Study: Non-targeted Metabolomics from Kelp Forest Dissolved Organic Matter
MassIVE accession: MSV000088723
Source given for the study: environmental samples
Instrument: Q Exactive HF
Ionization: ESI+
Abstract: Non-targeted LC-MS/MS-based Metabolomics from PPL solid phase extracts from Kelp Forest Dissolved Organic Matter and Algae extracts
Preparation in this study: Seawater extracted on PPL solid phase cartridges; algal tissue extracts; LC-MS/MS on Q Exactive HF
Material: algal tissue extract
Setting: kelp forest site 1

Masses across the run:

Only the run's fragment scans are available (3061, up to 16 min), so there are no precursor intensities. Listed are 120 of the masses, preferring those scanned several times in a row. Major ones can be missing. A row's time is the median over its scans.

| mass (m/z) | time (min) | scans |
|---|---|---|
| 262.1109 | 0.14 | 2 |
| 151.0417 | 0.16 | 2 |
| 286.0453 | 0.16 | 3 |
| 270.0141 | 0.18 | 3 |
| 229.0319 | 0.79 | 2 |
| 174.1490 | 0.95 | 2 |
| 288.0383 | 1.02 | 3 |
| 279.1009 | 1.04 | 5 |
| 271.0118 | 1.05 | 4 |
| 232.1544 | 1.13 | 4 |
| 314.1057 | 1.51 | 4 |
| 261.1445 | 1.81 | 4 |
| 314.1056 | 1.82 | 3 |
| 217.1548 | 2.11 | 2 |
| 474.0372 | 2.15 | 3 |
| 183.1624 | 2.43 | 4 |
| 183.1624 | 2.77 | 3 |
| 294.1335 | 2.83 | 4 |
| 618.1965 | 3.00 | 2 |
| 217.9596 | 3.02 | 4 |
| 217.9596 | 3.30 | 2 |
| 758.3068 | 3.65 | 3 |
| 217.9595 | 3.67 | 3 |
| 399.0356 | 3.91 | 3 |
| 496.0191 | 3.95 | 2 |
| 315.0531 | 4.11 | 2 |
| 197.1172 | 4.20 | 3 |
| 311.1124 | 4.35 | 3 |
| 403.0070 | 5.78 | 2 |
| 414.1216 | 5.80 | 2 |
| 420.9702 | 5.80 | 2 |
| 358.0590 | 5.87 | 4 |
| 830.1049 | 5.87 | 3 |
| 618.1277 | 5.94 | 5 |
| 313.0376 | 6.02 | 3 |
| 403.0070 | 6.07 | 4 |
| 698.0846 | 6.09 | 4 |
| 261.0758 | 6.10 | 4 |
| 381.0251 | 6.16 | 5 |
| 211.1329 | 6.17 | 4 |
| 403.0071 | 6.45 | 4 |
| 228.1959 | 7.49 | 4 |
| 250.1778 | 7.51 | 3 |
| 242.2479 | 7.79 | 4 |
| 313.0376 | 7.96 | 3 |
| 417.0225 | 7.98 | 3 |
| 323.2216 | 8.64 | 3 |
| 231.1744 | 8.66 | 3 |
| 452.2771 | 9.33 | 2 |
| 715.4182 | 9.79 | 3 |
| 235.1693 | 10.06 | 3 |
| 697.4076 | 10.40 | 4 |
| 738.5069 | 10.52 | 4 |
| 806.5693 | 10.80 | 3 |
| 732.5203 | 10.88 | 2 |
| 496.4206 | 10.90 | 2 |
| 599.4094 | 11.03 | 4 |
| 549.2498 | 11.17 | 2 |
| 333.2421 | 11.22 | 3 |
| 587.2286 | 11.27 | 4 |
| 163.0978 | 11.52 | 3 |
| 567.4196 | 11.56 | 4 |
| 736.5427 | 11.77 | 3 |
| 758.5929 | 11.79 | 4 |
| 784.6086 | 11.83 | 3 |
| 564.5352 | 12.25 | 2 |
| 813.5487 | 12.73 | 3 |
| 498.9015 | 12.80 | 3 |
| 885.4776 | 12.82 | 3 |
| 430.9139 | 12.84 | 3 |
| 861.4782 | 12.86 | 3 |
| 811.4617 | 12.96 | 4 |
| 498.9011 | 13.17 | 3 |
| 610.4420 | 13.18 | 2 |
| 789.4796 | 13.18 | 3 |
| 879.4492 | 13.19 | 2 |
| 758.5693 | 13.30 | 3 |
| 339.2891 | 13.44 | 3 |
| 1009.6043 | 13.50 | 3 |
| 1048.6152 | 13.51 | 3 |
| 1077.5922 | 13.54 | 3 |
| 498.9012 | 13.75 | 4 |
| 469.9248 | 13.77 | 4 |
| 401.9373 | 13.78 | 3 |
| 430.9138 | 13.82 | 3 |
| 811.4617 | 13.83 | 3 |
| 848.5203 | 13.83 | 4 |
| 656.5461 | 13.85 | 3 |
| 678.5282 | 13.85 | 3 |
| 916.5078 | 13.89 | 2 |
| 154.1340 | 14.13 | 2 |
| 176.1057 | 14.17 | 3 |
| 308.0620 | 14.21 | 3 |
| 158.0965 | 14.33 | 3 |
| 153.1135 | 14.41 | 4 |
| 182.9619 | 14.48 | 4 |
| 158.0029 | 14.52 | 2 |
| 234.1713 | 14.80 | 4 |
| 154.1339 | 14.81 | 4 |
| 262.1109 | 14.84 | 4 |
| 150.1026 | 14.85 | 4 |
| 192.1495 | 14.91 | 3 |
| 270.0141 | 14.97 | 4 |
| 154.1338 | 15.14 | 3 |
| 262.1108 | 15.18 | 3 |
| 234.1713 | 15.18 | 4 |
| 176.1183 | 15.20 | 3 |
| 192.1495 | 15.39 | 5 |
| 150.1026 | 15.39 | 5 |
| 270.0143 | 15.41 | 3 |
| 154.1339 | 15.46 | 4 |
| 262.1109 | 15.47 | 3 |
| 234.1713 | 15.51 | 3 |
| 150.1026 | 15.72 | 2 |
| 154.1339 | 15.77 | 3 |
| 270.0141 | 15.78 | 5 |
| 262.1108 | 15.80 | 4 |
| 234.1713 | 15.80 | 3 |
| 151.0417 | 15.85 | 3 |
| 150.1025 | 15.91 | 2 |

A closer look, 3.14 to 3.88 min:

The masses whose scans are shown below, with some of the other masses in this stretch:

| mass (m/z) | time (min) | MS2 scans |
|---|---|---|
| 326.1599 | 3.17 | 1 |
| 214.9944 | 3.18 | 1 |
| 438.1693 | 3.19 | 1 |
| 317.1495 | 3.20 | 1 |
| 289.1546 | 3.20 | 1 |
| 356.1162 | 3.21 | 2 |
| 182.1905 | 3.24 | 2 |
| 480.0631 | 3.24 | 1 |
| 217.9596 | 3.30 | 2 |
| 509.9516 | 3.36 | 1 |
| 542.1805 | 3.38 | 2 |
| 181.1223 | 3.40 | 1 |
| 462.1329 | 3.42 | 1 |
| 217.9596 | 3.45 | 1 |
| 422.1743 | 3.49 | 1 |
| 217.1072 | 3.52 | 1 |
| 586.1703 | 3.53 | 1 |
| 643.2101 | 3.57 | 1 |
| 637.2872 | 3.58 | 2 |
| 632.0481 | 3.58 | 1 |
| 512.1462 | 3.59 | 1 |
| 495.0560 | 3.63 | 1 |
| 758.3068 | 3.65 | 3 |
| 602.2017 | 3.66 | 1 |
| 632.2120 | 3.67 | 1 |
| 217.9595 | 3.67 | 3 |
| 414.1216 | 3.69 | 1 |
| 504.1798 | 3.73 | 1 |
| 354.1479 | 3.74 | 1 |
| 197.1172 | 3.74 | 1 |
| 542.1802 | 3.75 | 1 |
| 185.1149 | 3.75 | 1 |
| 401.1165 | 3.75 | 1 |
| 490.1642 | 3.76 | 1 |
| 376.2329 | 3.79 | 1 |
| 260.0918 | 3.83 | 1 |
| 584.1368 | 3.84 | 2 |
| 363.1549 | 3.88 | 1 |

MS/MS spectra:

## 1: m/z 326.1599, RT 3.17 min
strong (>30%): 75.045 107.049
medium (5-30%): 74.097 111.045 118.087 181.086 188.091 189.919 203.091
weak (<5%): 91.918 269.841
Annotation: Tentative composition C16H24NO6+. Confidence 0.71.
Peak assignments: 74.097 C4H12N+; 75.045 C3H7O2+; 107.049 C7H7O+; 111.045 C6H7O2+; 118.087 C5H12NO2+; 181.086 C10H13O3+ (C6H11NO3 lost); 203.091 C9H15O5+ (C7H9NO lost)

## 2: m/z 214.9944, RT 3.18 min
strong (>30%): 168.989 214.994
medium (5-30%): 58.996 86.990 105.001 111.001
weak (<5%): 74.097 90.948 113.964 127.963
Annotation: Likely formula C7H6N2O2S2 ([M+H]+, ion C7H7N2O2S2+). Confidence 0.96.
Possible structures for C7H6N2O2S2 [M+H]+ (probability): O=C(O)C1CSC(c2nccs2)=N1: 0.28; O=C(O)C1CSC(c2cscn2)=N1: 0.19; something else: 0.53
Peak assignments: 58.996 C2H3S+ (C5H4N2O2S lost); 86.990 C3H3OS+ (C4H4N2OS lost); 105.001 C3H5O2S+ (C4H2N2S lost); 111.001 C4H3N2S+ (C3H4O2S lost); 168.989 C6H5N2S2+ (CH2O2 lost); 214.994 precursor

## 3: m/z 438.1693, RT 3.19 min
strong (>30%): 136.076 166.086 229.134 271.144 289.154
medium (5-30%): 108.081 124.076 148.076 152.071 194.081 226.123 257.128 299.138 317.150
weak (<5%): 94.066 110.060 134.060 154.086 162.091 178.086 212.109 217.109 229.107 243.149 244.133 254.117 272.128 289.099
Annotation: Likely formula C20H27N3O6S ([M+H]+, ion C20H28N3O6S+). This scan alone may not settle the call. Confidence 0.81.
Peak assignments: 108.081 C7H10N+; 124.076 C7H10NO+; 136.076 C8H10NO+; 148.076 C9H10NO+; 152.071 C8H10NO2+; 166.086 C9H12NO2+; 194.081 C10H12NO3+; 229.134 C14H17N2O+; 257.128 C15H17N2O2+ (C5H11NO4S lost); 271.144 C16H19N2O2+ (C4H9NO4S lost); 299.138 C14H21NO6+•; 317.150 C17H21N2O4+ (C3H7NO2S lost)

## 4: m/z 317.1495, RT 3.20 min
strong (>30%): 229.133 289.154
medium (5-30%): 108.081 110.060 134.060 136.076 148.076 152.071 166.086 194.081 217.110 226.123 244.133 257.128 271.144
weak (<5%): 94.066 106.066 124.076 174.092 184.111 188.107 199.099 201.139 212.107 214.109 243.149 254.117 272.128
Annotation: Likely formula C17H20N2O4 ([M+H]+, ion C17H21N2O4+). Confidence 0.84.
Peak assignments: 108.081 C7H10N+; 110.060 C6H8NO+; 134.060 C8H8NO+ (C9H13NO3 lost); 136.076 C8H10NO+ (C9H11NO3 lost); 148.076 C9H10NO+ (C8H11NO3 lost); 152.071 C8H10NO2+ (C9H11NO2 lost); 166.086 C9H12NO2+ (C8H9NO2 lost); 194.081 C10H12NO3+ (C7H9NO lost); 212.107 C14H14NO+ (C3H7NO3 lost); 226.123 C15H16NO+ (C2H5NO3 lost); 229.133 C14H17N2O+ (C3H4O3 lost); 244.133 C15H18NO2+ (C2H3NO2 lost); 271.144 C16H19N2O2+ (CH2O2 lost)

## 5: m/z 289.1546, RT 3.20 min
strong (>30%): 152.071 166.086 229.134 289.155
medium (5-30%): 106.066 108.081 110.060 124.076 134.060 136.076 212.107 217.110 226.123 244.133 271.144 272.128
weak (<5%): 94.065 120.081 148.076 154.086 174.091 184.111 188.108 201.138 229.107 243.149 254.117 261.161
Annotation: Composition C16H21N2O3+; not identified further. Confidence 1.00.
Peak assignments: 94.065 C6H8N+ (C10H13NO3 lost); 106.066 C7H8N+ (C9H13NO3 lost); 108.081 C7H10N+ (C9H11NO3 lost); 110.060 C6H8NO+ (C10H13NO2 lost); 124.076 C7H10NO+ (C9H11NO2 lost); 134.060 C8H8NO+ (C8H13NO2 lost); 136.076 C8H10NO+ (C8H11NO2 lost); 148.076 C9H10NO+ (C7H11NO2 lost); 152.071 C8H10NO2+ (C8H11NO lost); 166.086 C9H12NO2+ (C7H9NO lost); 174.091 C11H12NO+ (C5H9NO2 lost); 212.107 C14H14NO+ (C2H7NO2 lost); 226.123 C15H16NO+ (CH5NO2 lost); 229.134 C14H17N2O+ (C2H4O2 lost); 244.133 C15H18NO2+ (CH3NO lost); 272.128 C16H18NO3+ (NH3 lost); 289.155 precursor

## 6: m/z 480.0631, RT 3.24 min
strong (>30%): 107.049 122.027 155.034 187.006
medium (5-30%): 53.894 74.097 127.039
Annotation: The ion is best explained as C17H22NO11S2+.
Peak assignments: 107.049 C7H7O+; 127.039 C6H7O3+; 155.034 C7H7O4+; 187.006 C7H7O4S+

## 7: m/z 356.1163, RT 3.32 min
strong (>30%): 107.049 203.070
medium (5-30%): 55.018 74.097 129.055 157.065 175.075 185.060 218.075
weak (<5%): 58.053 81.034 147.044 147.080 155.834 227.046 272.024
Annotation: Composition C16H22NO6S+; not identified further. Confidence 0.92.
Peak assignments: 55.018 C3H3O+; 74.097 C4H12N+; 107.049 C7H7O+; 129.055 C6H9O3+; 157.065 C11H9O+ (C5H13NO5S lost); 175.075 C11H11O2+ (C5H11NO4S lost); 185.060 C12H9O2+; 203.070 C12H11O3+ (C4H11NO3S lost)

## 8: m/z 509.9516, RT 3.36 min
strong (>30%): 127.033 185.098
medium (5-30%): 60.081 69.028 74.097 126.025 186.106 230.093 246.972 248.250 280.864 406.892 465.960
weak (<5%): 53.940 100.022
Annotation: Small ions: 74.097 C4H12N+, 60.081 C3H10N+.

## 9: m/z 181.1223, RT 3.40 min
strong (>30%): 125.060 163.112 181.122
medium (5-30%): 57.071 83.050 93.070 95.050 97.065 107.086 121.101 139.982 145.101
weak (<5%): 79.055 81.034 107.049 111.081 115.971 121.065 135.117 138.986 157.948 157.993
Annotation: Likely formula C11H16O2 ([M+H]+, ion C11H17O2+). Confidence 0.94.
Possible structures for C11H16O2 [M+H]+ (probability): 3-methyl-1-(7-oxabicyclo[2.2.1]heptan-2-yl)but-2-en-1-one, CC(C)=CC(=O)C1CC2CCC1O2: 0.07; 2,2-dimethyl-5,6,7,8-tetrahydro-3H-chromen-4-one, CC1(C)CC(=O)C2=C(CCCC2)O1: 0.06; CC(C)=CC(=O)CC1CCCC1=O (in silico): 0.03; something else: 0.84
Peak assignments: 57.071 C4H9+ (C7H8O2 lost); 81.034 C5H5O+ (C6H12O lost); 83.050 C5H7O+ (C6H10O lost); 93.070 C7H9+ (C4H8O2 lost); 95.050 C6H7O+ (C5H10O lost); 97.065 C6H9O+ (C5H8O lost); 107.086 C8H11+ (C3H6O2 lost); 121.065 C8H9O+ (C3H8O lost); 121.101 C9H13+ (C2H4O2 lost); 125.060 C7H9O2+ (C4H8 lost); 135.117 C10H15+ (CH2O2 lost); 145.101 C11H13+ (2 H2O lost); 163.112 C11H15O+ (H2O lost); 181.122 precursor

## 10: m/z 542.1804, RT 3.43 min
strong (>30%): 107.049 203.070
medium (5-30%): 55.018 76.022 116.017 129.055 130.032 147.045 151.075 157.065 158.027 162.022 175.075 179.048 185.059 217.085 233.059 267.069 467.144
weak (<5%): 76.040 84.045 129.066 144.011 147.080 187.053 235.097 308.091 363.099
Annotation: Small ions: 129.055 C6H9O3+, 107.049 C7H7O+, 55.018 C3H3O+.

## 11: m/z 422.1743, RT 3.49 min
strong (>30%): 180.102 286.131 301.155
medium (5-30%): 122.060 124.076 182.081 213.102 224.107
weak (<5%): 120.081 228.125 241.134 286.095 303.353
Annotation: Small ions: 124.076 C7H10NO+, 122.060 C7H8NO+.

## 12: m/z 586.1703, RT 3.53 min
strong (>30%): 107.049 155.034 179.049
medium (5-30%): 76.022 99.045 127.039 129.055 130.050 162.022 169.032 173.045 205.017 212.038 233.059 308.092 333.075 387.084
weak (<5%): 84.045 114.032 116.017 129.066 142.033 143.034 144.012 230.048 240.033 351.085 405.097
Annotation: Small ions: 173.045 C7H9O5+, 129.055 C6H9O3+, 127.039 C6H7O3+, 107.049 C7H7O+, 99.045 C5H7O2+.

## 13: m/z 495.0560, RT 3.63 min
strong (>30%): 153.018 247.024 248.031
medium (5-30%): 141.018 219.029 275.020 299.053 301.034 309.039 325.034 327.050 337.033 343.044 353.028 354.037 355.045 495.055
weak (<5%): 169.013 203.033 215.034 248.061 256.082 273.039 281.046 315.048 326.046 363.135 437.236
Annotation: Composition C24H15O12+; not identified further. Confidence 0.98.
Peak assignments: 141.018 C6H5O4+; 153.018 C7H5O4+; 219.029 C11H7O5+; 247.024 C12H7O6+; 248.031 C12H8O6+•; 275.020 C13H7O7+; 327.050 C17H11O7+ (C7H4O5 lost); 355.045 C18H11O8+ (C6H4O4 lost); 495.055 precursor

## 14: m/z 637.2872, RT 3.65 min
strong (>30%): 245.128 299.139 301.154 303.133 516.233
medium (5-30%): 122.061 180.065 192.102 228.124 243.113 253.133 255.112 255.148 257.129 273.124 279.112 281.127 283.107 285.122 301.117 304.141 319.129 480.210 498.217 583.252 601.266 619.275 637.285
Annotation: Level 4: C32H36F3N8O3+.
Peak assignments: 228.124 C12H14N5+; 255.148 C9H16FN8+; 304.141 C14H18N5O3+; 319.129 C22H17F2+; 601.266 C32H32F3N8O+ (2 H2O lost); 637.285 precursor

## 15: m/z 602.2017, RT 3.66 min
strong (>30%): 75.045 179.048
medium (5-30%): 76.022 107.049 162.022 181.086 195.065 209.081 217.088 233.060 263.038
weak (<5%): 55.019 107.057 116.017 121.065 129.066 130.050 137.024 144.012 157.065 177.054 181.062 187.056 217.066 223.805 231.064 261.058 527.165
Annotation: Small ions: 107.049 C7H7O+, 75.045 C3H7O2+.

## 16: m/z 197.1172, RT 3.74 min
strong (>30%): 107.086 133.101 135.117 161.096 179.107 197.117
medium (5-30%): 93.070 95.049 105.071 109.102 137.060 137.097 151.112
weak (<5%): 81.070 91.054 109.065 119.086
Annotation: Putatively Loliolide (C11H16O3, [M+H]+): C1(=O)C=C2C(C)(C)CC(O)CC2(C)O1.
Peak assignments: 81.070 C6H9+ (C5H8O3 lost); 91.054 C7H7+ (C4H10O3 lost); 93.070 C7H9+ (C4H8O3 lost); 95.049 C6H7O+ (C5H10O2 lost); 105.071 C8H9+ (C3H8O3 lost); 107.086 C8H11+ (C3H6O3 lost); 109.065 C7H9O+ (C4H8O2 lost); 109.102 C8H13+ (C3H4O3 lost); 119.086 C9H11+ (C2H6O3 lost); 133.101 C10H13+ (CH2O2 + H2O lost); 135.117 C10H15+ (CH2O3 lost); 137.060 C8H9O2+ (C3H8O lost); 137.097 C9H13O+ (C2H4O2 lost); 151.112 C10H15O+ (CH2O2 lost); 161.096 C11H13O+ (2 H2O lost); 179.107 C11H15O2+ (H2O lost); 197.117 precursor

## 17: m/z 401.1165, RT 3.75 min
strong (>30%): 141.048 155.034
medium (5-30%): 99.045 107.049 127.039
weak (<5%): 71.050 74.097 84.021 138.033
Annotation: Candidate ion formulas, none certain: C20H21N2O5S+, score 0.82. The first would be C20H20N2O5S as [M+H]+. If C20H21N2O5S+: assigned ions: 155.034 C7H7O4+, 141.048 C6H9N2S+, 127.039 C6H7O3+, 107.049 C7H7O+, 99.045 C5H7O2+, 74.097 C4H12N+.

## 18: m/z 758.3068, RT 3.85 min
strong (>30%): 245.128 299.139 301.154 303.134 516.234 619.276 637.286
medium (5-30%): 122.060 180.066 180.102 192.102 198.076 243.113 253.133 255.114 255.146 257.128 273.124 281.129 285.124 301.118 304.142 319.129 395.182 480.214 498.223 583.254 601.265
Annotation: Small ions: 122.060 C7H8NO+.

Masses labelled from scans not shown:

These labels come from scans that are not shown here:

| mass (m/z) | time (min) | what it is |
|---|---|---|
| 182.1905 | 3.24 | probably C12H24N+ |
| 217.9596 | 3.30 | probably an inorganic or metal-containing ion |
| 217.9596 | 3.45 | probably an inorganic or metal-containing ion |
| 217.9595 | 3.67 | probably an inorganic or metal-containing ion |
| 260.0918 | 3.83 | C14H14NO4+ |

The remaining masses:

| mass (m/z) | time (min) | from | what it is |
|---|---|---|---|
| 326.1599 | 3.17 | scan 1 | tentatively C16H24NO6+ |
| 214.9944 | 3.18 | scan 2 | probably C7H6N2O2S2 [M+H]+ |
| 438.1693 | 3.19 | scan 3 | probably C20H27N3O6S [M+H]+ |
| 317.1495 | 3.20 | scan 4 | probably C17H20N2O4 [M+H]+ |
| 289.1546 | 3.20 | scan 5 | C16H21N2O3+ |
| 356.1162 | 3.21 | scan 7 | C16H22NO6S+ |
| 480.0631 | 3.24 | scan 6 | C17H22NO11S2+ |
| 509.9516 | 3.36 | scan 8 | unknown |
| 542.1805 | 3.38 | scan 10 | unknown |
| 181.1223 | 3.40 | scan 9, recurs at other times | probably C11H16O2 [M+H]+ (perhaps background, or a peak's tail) |
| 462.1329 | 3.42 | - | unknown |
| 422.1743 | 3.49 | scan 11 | unknown |
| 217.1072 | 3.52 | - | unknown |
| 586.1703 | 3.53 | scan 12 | unknown |
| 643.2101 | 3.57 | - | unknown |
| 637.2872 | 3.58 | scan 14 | C32H36F3N8O3+ |
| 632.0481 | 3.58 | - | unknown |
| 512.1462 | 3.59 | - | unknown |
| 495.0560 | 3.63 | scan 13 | C24H15O12+ |
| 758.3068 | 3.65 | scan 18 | unknown |
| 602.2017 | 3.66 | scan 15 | unknown |
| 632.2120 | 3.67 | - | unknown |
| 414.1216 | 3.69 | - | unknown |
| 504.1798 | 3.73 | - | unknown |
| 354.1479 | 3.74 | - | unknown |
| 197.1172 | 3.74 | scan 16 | putatively Loliolide, C11H16O3 [M+H]+ |
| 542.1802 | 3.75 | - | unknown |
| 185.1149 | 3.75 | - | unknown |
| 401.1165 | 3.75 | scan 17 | unknown |
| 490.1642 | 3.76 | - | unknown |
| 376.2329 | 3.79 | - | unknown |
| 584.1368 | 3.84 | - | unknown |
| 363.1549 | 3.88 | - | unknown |